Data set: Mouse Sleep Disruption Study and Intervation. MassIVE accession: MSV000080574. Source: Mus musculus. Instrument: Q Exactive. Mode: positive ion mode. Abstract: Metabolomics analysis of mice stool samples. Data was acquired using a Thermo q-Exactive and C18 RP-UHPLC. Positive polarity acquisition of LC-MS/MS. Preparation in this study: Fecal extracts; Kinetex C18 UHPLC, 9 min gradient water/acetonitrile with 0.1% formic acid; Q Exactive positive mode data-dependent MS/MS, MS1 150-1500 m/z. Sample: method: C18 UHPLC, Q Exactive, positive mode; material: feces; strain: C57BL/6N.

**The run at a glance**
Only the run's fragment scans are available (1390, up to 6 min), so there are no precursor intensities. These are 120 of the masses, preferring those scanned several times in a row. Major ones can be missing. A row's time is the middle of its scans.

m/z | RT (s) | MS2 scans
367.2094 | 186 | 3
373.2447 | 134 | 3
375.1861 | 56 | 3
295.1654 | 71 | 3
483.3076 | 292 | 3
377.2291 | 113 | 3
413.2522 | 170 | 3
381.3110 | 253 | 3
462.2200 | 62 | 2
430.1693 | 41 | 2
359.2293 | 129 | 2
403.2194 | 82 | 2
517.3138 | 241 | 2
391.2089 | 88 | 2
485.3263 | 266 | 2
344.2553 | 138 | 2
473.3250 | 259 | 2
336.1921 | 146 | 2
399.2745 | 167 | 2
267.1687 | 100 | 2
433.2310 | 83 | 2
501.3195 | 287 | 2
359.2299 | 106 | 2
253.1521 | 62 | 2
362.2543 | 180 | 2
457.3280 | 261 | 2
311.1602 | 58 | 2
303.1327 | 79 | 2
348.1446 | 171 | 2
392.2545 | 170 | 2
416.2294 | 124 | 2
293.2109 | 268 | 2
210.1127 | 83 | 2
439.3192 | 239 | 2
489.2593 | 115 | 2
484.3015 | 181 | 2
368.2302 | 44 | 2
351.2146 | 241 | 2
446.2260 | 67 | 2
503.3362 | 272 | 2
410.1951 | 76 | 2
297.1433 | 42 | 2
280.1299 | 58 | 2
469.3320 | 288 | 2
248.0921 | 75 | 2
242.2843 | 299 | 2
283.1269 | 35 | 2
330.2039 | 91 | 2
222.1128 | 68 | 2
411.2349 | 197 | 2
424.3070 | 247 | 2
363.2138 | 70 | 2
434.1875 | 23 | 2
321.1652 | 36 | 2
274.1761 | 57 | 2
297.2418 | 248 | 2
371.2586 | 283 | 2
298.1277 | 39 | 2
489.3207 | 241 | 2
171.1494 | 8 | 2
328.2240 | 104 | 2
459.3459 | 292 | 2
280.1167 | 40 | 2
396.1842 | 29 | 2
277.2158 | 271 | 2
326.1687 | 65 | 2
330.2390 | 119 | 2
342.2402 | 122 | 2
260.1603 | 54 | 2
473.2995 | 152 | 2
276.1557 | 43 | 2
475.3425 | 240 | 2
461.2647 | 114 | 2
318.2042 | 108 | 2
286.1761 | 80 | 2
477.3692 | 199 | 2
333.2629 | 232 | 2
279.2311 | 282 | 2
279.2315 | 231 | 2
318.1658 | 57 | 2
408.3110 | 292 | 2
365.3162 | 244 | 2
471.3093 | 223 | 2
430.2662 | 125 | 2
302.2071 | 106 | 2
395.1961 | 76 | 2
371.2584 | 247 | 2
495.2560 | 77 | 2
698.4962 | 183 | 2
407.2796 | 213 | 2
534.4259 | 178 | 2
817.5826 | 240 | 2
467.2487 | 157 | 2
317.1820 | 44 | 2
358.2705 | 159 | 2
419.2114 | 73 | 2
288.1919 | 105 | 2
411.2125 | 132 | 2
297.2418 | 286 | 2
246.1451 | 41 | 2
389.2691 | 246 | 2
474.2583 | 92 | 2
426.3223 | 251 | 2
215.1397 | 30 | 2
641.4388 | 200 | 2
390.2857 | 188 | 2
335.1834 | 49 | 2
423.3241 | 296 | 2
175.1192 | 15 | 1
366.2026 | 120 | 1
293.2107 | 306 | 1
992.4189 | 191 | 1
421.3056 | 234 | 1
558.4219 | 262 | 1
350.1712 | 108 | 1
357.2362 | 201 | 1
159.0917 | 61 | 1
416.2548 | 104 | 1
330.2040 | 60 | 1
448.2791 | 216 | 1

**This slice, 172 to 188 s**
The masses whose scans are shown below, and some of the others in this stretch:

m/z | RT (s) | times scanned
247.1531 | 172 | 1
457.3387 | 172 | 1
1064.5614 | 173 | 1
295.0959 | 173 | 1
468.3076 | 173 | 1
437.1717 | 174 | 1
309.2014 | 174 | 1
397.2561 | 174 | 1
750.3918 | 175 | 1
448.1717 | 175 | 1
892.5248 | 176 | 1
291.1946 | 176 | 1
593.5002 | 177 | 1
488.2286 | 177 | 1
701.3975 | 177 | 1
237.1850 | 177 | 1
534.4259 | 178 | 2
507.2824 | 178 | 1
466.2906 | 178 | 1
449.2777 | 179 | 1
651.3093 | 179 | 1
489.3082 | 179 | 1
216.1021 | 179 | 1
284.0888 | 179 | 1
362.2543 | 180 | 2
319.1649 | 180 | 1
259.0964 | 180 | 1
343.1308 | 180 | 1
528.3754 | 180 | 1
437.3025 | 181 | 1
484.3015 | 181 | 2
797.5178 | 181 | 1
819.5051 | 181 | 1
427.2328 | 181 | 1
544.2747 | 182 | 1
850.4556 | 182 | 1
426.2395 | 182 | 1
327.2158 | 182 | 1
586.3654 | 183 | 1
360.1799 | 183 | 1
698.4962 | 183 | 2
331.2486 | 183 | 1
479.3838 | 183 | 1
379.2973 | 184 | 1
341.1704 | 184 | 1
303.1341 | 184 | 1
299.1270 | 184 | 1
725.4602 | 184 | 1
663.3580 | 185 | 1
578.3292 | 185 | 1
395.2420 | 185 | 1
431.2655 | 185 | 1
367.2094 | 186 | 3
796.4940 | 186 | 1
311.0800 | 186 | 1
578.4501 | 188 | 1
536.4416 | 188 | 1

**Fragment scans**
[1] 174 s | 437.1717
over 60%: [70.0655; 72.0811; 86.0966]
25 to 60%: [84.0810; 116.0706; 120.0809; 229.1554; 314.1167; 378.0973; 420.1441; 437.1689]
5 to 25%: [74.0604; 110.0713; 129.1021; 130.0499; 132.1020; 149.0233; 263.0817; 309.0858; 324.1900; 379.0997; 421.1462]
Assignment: Tentative composition C24H25N2O6+. This scan alone may not settle the call.
Annotated peaks: 437.1689 C24H25N2O6+ precursor; 420.1441 C24H22NO6+; 378.0973 C21H16NO6+; 314.1167 C21H16NO2+; 309.0858 C17H13N2O4+; 263.0817 C16H11N2O2+; 149.0233 C8H5O3+; 132.1020 C6H14NO2+; 130.0499 C5H8NO3+; 116.0706 C5H10NO2+; 86.0966 C5H12N+; 84.0810 C5H10N+; 74.0604 C3H8NO+; 72.0811 C4H10N+; 70.0655 C4H8N+

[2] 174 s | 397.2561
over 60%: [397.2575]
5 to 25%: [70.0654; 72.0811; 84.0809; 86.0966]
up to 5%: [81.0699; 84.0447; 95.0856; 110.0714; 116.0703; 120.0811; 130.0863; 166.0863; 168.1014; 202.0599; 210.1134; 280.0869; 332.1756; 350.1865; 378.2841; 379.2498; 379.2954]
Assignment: Fragments with one fitting formula: 116.0703 C5H10NO2+, 95.0856 C7H11+, 86.0966 C5H12N+, 84.0809 C5H10N+, 84.0447 C4H6NO+, 81.0699 C6H9+, 72.0811 C4H10N+, 70.0654 C4H8N+. Possible markers: 86.0966 (leucine or isoleucine immonium), 84.0809 (lysine or pipecolate immonium), 84.0447 (glutamate or glutamine fragment). No formula scored well. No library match.

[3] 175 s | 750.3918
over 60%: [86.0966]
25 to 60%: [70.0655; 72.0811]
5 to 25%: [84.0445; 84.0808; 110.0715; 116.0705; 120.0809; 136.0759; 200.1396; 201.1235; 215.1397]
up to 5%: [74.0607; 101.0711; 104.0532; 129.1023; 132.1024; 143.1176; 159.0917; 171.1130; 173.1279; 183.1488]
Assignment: Fragments with one fitting formula: 116.0705 C5H10NO2+, 86.0966 C5H12N+, 84.0808 C5H10N+, 84.0445 C4H6NO+, 72.0811 C4H10N+, 70.0655 C4H8N+. Possible markers: 86.0966 (leucine or isoleucine immonium), 70.0655 (proline immonium). No formula scored well. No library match.

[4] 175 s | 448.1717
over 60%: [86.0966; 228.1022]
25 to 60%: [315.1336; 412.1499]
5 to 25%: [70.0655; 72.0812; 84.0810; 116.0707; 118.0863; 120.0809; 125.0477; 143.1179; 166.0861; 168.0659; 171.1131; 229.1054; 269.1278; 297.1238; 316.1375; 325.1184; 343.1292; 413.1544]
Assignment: Tentative composition C24H27NNaO6+. This ion alone may not settle the call.
Annotated peaks: 343.1292 C21H20NaO3+; 325.1184 C21H18NaO2+; 315.1336 C20H20NaO2+; 297.1238 C20H18NaO+; 228.1022 C14H14NO2+; 168.0659 C8H10NO3+; 166.0861 C9H12NO2+; 118.0863 C5H12NO2+; 116.0707 C5H10NO2+; 86.0966 C5H12N+; 84.0810 C5H10N+; 72.0812 C4H10N+; 70.0655 C4H8N+

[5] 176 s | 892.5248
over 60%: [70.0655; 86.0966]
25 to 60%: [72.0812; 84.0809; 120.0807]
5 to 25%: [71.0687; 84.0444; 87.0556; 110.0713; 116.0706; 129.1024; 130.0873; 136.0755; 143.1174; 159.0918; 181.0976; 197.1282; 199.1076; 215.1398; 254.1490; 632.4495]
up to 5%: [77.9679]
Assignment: Tentative composition C47H70N7O10+.
Annotated peaks: 254.1490 C12H20N3O3+; 215.1398 C10H19N2O3+; 199.1076 C9H15N2O3+; 197.1282 C10H17N2O2+; 181.0976 C9H13N2O2+; 159.0918 C10H11N2+; 143.1174 C7H15N2O+; 136.0755 C8H10NO+; 116.0706 C5H10NO2+; 110.0713 C5H8N3+; 87.0556 C3H7N2O+; 86.0966 C5H12N+; 84.0809 C5H10N+; 84.0444 C4H6NO+; 72.0812 C4H10N+; 70.0655 C4H8N+

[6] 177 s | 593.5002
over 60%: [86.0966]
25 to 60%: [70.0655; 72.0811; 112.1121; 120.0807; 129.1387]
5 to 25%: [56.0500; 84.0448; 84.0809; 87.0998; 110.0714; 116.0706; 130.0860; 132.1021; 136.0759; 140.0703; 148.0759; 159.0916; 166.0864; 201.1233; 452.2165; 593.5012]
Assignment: [M+H]+ of C34H64N4O4; a weak lead is CC(CCC(=O)NCCCNCCCCNCCCN)C1CCC2C3C(O)CC4CC(O)CCC4(C)C3CC(O)C12C or something close to it. This scan alone may not settle the call.
Annotated peaks: 593.5012 C34H65N4O4+ precursor; 201.1233 C9H17N2O3+; 166.0864 C9H12NO2+; 159.0916 C10H11N2+; 148.0759 C9H10NO+; 140.0703 C7H10NO2+; 136.0759 C8H10NO+; 132.1021 C6H14NO2+; 129.1387 C7H17N2+; 116.0706 C5H10NO2+; 112.1121 C7H14N+; 110.0714 C5H8N3+; 86.0966 C5H12N+; 84.0809 C5H10N+; 84.0448 C4H6NO+; 72.0811 C4H10N+; 70.0655 C4H8N+; 56.0500 C3H6N+
Candidates for C34H64N4O4 [M+H]+, with the chance of each: 0.13 CC(CCC(=O)NCCCNCCCCNCCCN)C1CCC2C3C(O)CC4CC(O)CCC4(C)C3CC(O)C12C; 0.07 CC(CCC(=O)NCCCNCCCCNCCCN)C1C(O)CC2C3C(O)CC4CC(O)CCC4(C)C3CCC21C (in silico); 0.04 CC(CCC(=O)NCCCNCCCCNCCCN)C1CCC2C3C(O)C(O)C4CC(O)CCC4(C)C3CCC12C (in silico); 0.76 something else

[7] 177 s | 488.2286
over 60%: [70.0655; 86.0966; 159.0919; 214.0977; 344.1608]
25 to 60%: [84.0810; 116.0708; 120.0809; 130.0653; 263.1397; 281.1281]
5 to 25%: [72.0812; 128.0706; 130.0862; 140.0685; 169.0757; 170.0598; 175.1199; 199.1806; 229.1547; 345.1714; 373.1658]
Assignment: Likely NC(Cc1c[nH]c2ccccc12)C(=O)NC(Cc1c[nH]c2ccccc12)C(=O)N1CCCC1C(=O)O or a close isomer (C27H29N5O4, [M+H]+).
Annotated peaks: 373.1658 C22H21N4O2+; 345.1714 C21H21N4O+; 344.1608 C18H22N3O4+; 281.1281 C17H17N2O2+; 263.1397 C14H19N2O3+; 229.1547 C11H21N2O3+; 214.0977 C12H12N3O+; 175.1199 C6H15N4O2+; 170.0598 C11H8NO+; 169.0757 C11H9N2+; 159.0919 C10H11N2+; 140.0685 C5H8N4O+•; 130.0653 C9H8N+; 128.0706 C6H10NO2+; 116.0708 C5H10NO2+; 86.0966 C5H12N+; 84.0810 C5H10N+; 72.0812 C4H10N+; 70.0655 C4H8N+

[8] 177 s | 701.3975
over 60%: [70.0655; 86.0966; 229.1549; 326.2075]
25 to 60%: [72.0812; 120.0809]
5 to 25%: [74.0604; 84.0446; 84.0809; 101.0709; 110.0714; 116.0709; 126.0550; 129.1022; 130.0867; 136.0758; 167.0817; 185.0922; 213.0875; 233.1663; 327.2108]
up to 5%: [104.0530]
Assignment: Fragments with one fitting formula: 116.0709 C5H10NO2+, 101.0709 C4H9N2O+, 86.0966 C5H12N+, 84.0809 C5H10N+, 84.0446 C4H6NO+, 74.0604 C3H8NO+, 72.0812 C4H10N+, 70.0655 C4H8N+. Possible markers: 86.0966 (leucine or isoleucine immonium), 84.0809 (lysine or pipecolate immonium), 70.0655 (proline immonium). Formula candidates: C33H57N4O12+ 0.09. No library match.

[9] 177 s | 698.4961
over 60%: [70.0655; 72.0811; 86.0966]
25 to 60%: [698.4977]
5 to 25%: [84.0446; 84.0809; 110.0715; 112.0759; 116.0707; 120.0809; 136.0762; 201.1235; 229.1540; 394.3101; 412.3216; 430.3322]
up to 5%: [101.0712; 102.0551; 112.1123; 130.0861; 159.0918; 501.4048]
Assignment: Fragments with one fitting formula: 136.0762 C8H10NO+, 116.0707 C5H10NO2+, 86.0966 C5H12N+, 84.0809 C5H10N+, 84.0446 C4H6NO+, 72.0811 C4H10N+, 70.0655 C4H8N+. Possible markers: 86.0966 (leucine or isoleucine immonium), 84.0809 (lysine or pipecolate immonium), 70.0655 (proline immonium). Formula candidates: C37H68N3O9+ 0.32. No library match.

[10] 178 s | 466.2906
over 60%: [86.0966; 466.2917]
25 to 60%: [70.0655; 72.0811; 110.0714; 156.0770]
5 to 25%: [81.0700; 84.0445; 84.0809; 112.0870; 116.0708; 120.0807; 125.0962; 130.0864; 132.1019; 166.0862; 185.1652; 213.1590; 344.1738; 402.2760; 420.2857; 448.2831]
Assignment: Tentative composition C24H40N3O6+.
Annotated peaks: 466.2917 C24H40N3O6+ precursor; 448.2831 C24H38N3O5+; 420.2857 C23H38N3O4+; 402.2760 C23H36N3O3+; 213.1590 C11H21N2O2+; 185.1652 C10H21N2O+; 166.0862 C9H12NO2+; 156.0770 C6H10N3O2+; 132.1019 C6H14NO2+; 125.0962 C8H13O+; 116.0708 C5H10NO2+; 112.0870 C5H10N3+; 110.0714 C5H8N3+; 86.0966 C5H12N+; 84.0809 C5H10N+; 84.0445 C4H6NO+; 81.0700 C6H9+; 72.0811 C4H10N+; 70.0655 C4H8N+

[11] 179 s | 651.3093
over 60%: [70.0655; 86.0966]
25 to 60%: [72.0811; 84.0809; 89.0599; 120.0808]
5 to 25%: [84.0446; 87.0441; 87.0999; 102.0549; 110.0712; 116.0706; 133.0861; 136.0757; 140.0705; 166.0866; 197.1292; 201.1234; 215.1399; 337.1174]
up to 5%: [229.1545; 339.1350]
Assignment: Fragments with one fitting formula: 116.0706 C5H10NO2+, 102.0549 C4H8NO2+, 89.0599 C4H9O2+, 87.0441 C4H7O2+, 86.0966 C5H12N+, 84.0809 C5H10N+, 84.0446 C4H6NO+, 72.0811 C4H10N+, 70.0655 C4H8N+. Possible markers: 89.0599 (polyethylene glycol unit), 86.0966 (leucine or isoleucine immonium), 84.0809 (lysine or pipecolate immonium). No formula scored well. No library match.

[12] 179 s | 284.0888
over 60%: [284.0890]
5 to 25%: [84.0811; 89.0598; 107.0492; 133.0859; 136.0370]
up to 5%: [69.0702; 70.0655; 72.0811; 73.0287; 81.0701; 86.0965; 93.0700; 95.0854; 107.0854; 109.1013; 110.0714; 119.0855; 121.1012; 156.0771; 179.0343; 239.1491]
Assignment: Tentative composition C14H15NNaO4+.
Annotated peaks: 284.0890 C14H15NNaO4+ precursor; 179.0343 C9H7O4+; 136.0370 C5H7NNaO2+; 121.1012 C9H13+; 119.0855 C9H11+; 109.1013 C8H13+; 107.0854 C8H11+; 107.0492 C7H7O+; 95.0854 C7H11+; 93.0700 C7H9+; 84.0811 C5H10N+; 81.0701 C6H9+; 73.0287 C3H5O2+; 72.0811 C4H10N+; 70.0655 C4H8N+; 69.0702 C5H9+
Candidates for C14H15NO4 [M+Na]+, with the chance of each: 0.12 O=C(CCc1ccc(O)cc1)N1CCC2OC2C1=O (in silico); 0.88 something else

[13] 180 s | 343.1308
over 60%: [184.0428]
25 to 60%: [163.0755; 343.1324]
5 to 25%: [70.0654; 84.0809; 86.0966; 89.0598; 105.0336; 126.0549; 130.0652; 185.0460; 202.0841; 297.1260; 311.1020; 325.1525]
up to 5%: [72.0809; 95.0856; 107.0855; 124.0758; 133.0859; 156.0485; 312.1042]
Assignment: Tentative composition C13H24N2NaO5S+. The call may need more than this one scan.
Annotated peaks: 343.1324 C13H24N2NaO5S+ precursor; 311.1020 C12H20N2NaO4S+; 297.1260 C12H22N2NaO3S+; 184.0428 C8H10NO2S+; 163.0755 C10H11O2+; 130.0652 C9H8N+; 126.0549 C6H8NO2+; 105.0336 C7H5O+; 95.0856 C7H11+; 89.0598 C4H9O2+; 86.0966 C5H12N+; 84.0809 C5H10N+; 70.0654 C4H8N+

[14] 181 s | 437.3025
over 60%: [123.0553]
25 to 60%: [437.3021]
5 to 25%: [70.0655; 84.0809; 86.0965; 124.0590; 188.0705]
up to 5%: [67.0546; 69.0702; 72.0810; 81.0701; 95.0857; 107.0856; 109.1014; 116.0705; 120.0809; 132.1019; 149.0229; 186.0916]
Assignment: Tentative composition C24H41N2O5+. This scan alone may not settle the call.
Annotated peaks: 437.3021 C24H41N2O5+ precursor; 188.0705 C11H10NO2+; 186.0916 C12H12NO+; 123.0553 C6H7N2O+; 95.0857 C7H11+; 86.0965 C5H12N+; 84.0809 C5H10N+; 81.0701 C6H9+; 70.0655 C4H8N+

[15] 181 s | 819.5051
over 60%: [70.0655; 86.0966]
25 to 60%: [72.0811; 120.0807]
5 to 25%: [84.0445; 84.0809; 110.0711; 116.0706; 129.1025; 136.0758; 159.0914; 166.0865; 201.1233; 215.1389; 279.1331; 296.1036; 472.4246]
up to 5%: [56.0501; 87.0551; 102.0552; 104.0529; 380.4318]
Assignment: Fragments with one fitting formula: 159.0914 C10H11N2+, 116.0706 C5H10NO2+, 86.0966 C5H12N+, 84.0809 C5H10N+, 84.0445 C4H6NO+, 72.0811 C4H10N+, 70.0655 C4H8N+. Possible markers: 159.0914 (tryptophan immonium), 86.0966 (leucine or isoleucine immonium), 84.0809 (lysine or pipecolate immonium). No formula scored well. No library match.

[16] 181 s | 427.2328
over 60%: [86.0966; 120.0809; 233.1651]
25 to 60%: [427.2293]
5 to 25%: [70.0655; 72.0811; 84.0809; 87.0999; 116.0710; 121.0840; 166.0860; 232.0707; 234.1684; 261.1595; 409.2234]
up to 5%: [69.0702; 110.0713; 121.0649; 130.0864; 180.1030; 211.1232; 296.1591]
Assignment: Precursor loses H2O to 409.2234. Fragments with one fitting formula: 116.0710 C5H10NO2+, 86.0966 C5H12N+, 84.0809 C5H10N+, 72.0811 C4H10N+, 70.0655 C4H8N+. Possible markers: 86.0966 (leucine or isoleucine immonium), 84.0809 (lysine or pipecolate immonium), 70.0655 (proline immonium). Formula candidates: C23H31N4O4+ 0.23. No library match.

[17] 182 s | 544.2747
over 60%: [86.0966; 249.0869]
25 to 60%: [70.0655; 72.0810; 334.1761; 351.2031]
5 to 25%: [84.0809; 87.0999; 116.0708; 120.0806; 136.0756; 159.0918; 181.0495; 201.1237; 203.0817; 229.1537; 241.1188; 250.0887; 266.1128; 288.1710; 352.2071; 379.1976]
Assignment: Fragments with one fitting formula: 159.0918 C10H11N2+, 116.0708 C5H10NO2+, 86.0966 C5H12N+, 84.0809 C5H10N+, 72.0810 C4H10N+, 70.0655 C4H8N+. Possible markers: 84.0809 (lysine or pipecolate immonium), 70.0655 (proline immonium). No formula scored well. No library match.

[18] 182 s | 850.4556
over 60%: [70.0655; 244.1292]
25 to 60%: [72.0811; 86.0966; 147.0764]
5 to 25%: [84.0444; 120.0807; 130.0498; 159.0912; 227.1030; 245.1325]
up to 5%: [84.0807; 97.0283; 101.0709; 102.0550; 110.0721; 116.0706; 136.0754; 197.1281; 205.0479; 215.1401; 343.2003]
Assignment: Fragments with one fitting formula: 159.0912 C10H11N2+, 147.0764 C5H11N2O3+, 130.0498 C5H8NO3+, 86.0966 C5H12N+, 84.0444 C4H6NO+, 72.0811 C4H10N+, 70.0655 C4H8N+. Possible markers: 86.0966 (leucine or isoleucine immonium), 70.0655 (proline immonium). No formula scored well. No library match.

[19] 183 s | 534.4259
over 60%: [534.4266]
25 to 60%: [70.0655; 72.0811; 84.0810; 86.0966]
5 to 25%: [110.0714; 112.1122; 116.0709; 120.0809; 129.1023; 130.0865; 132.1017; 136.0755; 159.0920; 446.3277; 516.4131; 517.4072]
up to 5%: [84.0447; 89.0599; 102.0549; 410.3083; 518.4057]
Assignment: Tentative composition C31H56N3O4+.
Annotated peaks: 534.4266 C31H56N3O4+ precursor; 516.4131 C31H54N3O3+; 446.3277 C27H44NO4+; 159.0920 C10H11N2+; 136.0755 C8H10NO+; 132.1017 C6H14NO2+; 116.0709 C5H10NO2+; 112.1122 C7H14N+; 110.0714 C5H8N3+; 102.0549 C4H8NO2+; 86.0966 C5H12N+; 84.0810 C5H10N+; 84.0447 C4H6NO+; 72.0811 C4H10N+; 70.0655 C4H8N+

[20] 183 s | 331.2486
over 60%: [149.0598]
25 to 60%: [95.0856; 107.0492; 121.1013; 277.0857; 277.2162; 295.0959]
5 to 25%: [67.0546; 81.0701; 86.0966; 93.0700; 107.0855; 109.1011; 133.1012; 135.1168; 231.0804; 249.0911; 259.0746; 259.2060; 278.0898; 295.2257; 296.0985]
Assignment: Tentative composition C18H35O5+.
Annotated peaks: 295.2257 C18H31O3+; 277.2162 C18H29O2+; 259.2060 C18H27O+; 149.0598 C9H9O2+; 135.1168 C10H15+; 133.1012 C10H13+; 121.1013 C9H13+; 109.1011 C8H13+; 107.0855 C8H11+; 107.0492 C7H7O+; 95.0856 C7H11+; 93.0700 C7H9+; 81.0701 C6H9+; 67.0546 C5H7+

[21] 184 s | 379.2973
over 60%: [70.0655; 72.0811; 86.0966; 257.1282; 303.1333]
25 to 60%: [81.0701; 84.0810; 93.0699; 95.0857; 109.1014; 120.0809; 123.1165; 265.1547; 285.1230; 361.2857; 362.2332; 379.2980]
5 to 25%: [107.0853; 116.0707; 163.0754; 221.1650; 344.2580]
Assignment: Tentative composition C22H39N2O3+. This scan alone may not settle the call.
Annotated peaks: 379.2980 C22H39N2O3+ precursor; 361.2857 C22H37N2O2+; 344.2580 C22H34NO2+; 265.1547 C14H21N2O3+; 221.1650 C13H21N2O+; 163.0754 C10H11O2+; 123.1165 C9H15+; 116.0707 C5H10NO2+; 109.1014 C8H13+; 107.0853 C8H11+; 95.0857 C7H11+; 93.0699 C7H9+; 86.0966 C5H12N+; 84.0810 C5H10N+; 81.0701 C6H9+; 72.0811 C4H10N+; 70.0655 C4H8N+

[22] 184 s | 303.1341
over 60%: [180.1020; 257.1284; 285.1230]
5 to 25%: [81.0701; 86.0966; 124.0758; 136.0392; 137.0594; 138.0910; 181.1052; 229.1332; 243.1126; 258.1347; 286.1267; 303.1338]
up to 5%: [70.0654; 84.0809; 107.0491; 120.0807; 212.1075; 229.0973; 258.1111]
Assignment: Tentative composition C16H19N2O4+. This scan alone may not settle the call.
Annotated peaks: 303.1338 C16H19N2O4+ precursor; 285.1230 C16H17N2O3+; 258.1111 C15H16NO3+; 257.1284 C15H17N2O2+; 243.1126 C14H15N2O2+; 229.1332 C14H17N2O+; 229.0973 C13H13N2O2+; 180.1020 C10H14NO2+; 138.0910 C8H12NO+; 137.0594 C8H9O2+; 136.0392 C7H6NO2+; 124.0758 C7H10NO+; 86.0966 C5H12N+; 84.0809 C5H10N+; 81.0701 C6H9+; 70.0654 C4H8N+

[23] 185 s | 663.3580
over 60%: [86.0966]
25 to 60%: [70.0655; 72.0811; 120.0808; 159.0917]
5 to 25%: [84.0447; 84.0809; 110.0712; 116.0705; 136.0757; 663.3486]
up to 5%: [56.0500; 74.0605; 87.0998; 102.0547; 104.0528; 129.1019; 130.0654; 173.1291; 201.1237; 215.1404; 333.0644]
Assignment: Fragments with one fitting formula: 159.0917 C10H11N2+, 116.0705 C5H10NO2+, 86.0966 C5H12N+, 84.0809 C5H10N+, 84.0447 C4H6NO+, 72.0811 C4H10N+, 70.0655 C4H8N+. Possible markers: 159.0917 (tryptophan immonium), 86.0966 (leucine or isoleucine immonium), 84.0809 (lysine or pipecolate immonium). No formula scored well. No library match.

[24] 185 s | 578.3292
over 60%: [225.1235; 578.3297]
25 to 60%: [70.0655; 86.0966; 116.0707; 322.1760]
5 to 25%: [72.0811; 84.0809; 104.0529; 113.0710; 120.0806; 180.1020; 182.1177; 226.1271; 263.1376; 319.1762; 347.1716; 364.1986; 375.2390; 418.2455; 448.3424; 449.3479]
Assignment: Fragments with one fitting formula: 116.0707 C5H10NO2+, 113.0710 C5H9N2O+, 86.0966 C5H12N+, 84.0809 C5H10N+, 72.0811 C4H10N+, 70.0655 C4H8N+. Possible markers: 86.0966 (leucine or isoleucine immonium), 70.0655 (proline immonium). No formula scored well. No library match.

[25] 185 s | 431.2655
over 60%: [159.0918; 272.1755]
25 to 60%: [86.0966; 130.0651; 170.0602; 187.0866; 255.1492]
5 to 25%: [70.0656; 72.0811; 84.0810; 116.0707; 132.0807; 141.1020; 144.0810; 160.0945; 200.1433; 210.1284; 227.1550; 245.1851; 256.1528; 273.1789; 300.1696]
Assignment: [M+H]+ of C23H34N4O4; a weak lead is CCC(C)C(NC(=O)C(N)Cc1c[nH]c2ccccc12)C(=O)NC(CC(C)C)C(=O)O or something close to it.
Annotated peaks: 300.1696 C17H22N3O2+; 272.1755 C16H22N3O+; 255.1492 C16H19N2O+; 245.1851 C12H25N2O3+; 227.1550 C15H19N2+; 210.1284 C15H16N+; 200.1433 C14H18N+; 187.0866 C11H11N2O+; 170.0602 C11H8NO+; 159.0918 C10H11N2+; 144.0810 C10H10N+; 141.1020 C7H13N2O+; 132.0807 C9H10N+; 130.0651 C9H8N+; 116.0707 C5H10NO2+; 86.0966 C5H12N+; 84.0810 C5H10N+; 72.0811 C4H10N+; 70.0656 C4H8N+
Candidates for C23H34N4O4 [M+H]+, with the chance of each: 0.13 CCC(C)C(NC(=O)C(N)Cc1c[nH]c2ccccc12)C(=O)NC(CC(C)C)C(=O)O; 0.11 CCC(C)C(NC(=O)C(CC(C)C)NC(=O)C(N)Cc1c[nH]c2ccccc12)C(=O)O; 0.09 CCC(C)C(NC(=O)C(NC(=O)C(N)Cc1c[nH]c2ccccc12)C(C)CC)C(=O)O; 0.09 CC(C)CC(NC(=O)C(CC(C)C)NC(=O)C(N)Cc1c[nH]c2ccccc12)C(=O)O; 0.58 something else

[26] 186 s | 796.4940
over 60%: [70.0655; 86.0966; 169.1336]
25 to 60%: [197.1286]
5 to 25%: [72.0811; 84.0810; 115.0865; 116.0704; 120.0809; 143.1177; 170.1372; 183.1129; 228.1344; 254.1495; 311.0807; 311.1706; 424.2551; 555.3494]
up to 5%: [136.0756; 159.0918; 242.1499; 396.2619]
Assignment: Fragments with one fitting formula: 116.0704 C5H10NO2+, 115.0865 C5H11N2O+, 86.0966 C5H12N+, 84.0810 C5H10N+, 72.0811 C4H10N+, 70.0655 C4H8N+. Possible markers: 86.0966 (leucine or isoleucine immonium), 70.0655 (proline immonium). No formula scored well. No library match.

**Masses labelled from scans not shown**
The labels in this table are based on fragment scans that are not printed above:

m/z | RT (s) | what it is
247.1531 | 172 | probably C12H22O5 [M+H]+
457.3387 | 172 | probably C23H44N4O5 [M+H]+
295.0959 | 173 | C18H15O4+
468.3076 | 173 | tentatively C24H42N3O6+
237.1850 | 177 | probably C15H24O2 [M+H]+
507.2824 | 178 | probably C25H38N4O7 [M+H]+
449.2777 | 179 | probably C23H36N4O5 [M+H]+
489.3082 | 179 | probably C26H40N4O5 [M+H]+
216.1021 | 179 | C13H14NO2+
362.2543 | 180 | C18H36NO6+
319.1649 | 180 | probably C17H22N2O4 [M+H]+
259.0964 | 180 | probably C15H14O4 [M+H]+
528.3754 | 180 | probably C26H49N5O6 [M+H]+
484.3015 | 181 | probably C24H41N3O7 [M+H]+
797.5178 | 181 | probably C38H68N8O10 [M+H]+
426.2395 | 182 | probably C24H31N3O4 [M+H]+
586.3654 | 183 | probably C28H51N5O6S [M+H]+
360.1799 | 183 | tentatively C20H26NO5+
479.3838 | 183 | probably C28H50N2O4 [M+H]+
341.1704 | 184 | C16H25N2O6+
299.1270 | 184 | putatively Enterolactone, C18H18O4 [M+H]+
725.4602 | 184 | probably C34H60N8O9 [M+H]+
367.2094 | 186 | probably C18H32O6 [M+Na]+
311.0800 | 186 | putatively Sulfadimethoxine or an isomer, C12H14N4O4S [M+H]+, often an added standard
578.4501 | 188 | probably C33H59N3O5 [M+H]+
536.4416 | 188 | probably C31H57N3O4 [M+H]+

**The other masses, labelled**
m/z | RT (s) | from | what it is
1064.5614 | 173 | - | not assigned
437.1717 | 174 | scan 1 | tentatively C24H25N2O6+
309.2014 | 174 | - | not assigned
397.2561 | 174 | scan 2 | not assigned
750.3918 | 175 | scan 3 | not assigned
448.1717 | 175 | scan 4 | tentatively C24H27NNaO6+
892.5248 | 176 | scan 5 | tentatively C47H70N7O10+
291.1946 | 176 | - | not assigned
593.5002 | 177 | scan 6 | tentatively CC(CCC(=O)NCCCNCCCCNCCCN)C1CCC2C3C(O)CC4CC(O)CCC4(C)C3CC(O)C12C or an isomer, C34H64N4O4 [M+H]+
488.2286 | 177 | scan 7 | likely NC(Cc1c[nH]c2ccccc12)C(=O)NC(Cc1c[nH]c2ccccc12)C(=O)N1CCCC1C(=O)O or an isomer, C27H29N5O4 [M+H]+
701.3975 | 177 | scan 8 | not assigned
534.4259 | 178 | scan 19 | tentatively C31H56N3O4+
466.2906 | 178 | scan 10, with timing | probably [M+H-H2O]+ of the molecule that gives 484.3015 (C24H41N3O7)
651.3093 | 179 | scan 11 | not assigned
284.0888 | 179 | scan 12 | tentatively C14H15NNaO4+
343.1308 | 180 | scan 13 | tentatively C13H24N2NaO5S+
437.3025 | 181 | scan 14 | tentatively C24H41N2O5+
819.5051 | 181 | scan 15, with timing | probably [M+Na]+ of the molecule that gives 797.5178 (C38H68N8O10)
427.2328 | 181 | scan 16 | not assigned
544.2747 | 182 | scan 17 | not assigned
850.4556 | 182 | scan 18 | not assigned
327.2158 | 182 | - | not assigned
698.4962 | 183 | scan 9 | not assigned
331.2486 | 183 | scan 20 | tentatively C18H35O5+
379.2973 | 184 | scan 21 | tentatively C22H39N2O3+
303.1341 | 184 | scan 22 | tentatively C16H19N2O4+
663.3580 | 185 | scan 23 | not assigned
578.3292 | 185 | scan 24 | not assigned
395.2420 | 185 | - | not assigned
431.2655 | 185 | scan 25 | tentatively CCC(C)C(NC(=O)C(N)Cc1c[nH]c2ccccc12)C(=O)NC(CC(C)C)C(=O)O or an isomer, C23H34N4O4 [M+H]+
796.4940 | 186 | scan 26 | not assigned

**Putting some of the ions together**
- At 181 s, 2 masses probably come from one molecule, C24H41N3O7: 484.3015 [M+H]+ and 466.2906 [M+H-H2O]+.
- At 181 s, 2 masses probably come from one molecule, C38H68N8O10: 797.5178 [M+H]+ and 819.5051 [M+Na]+.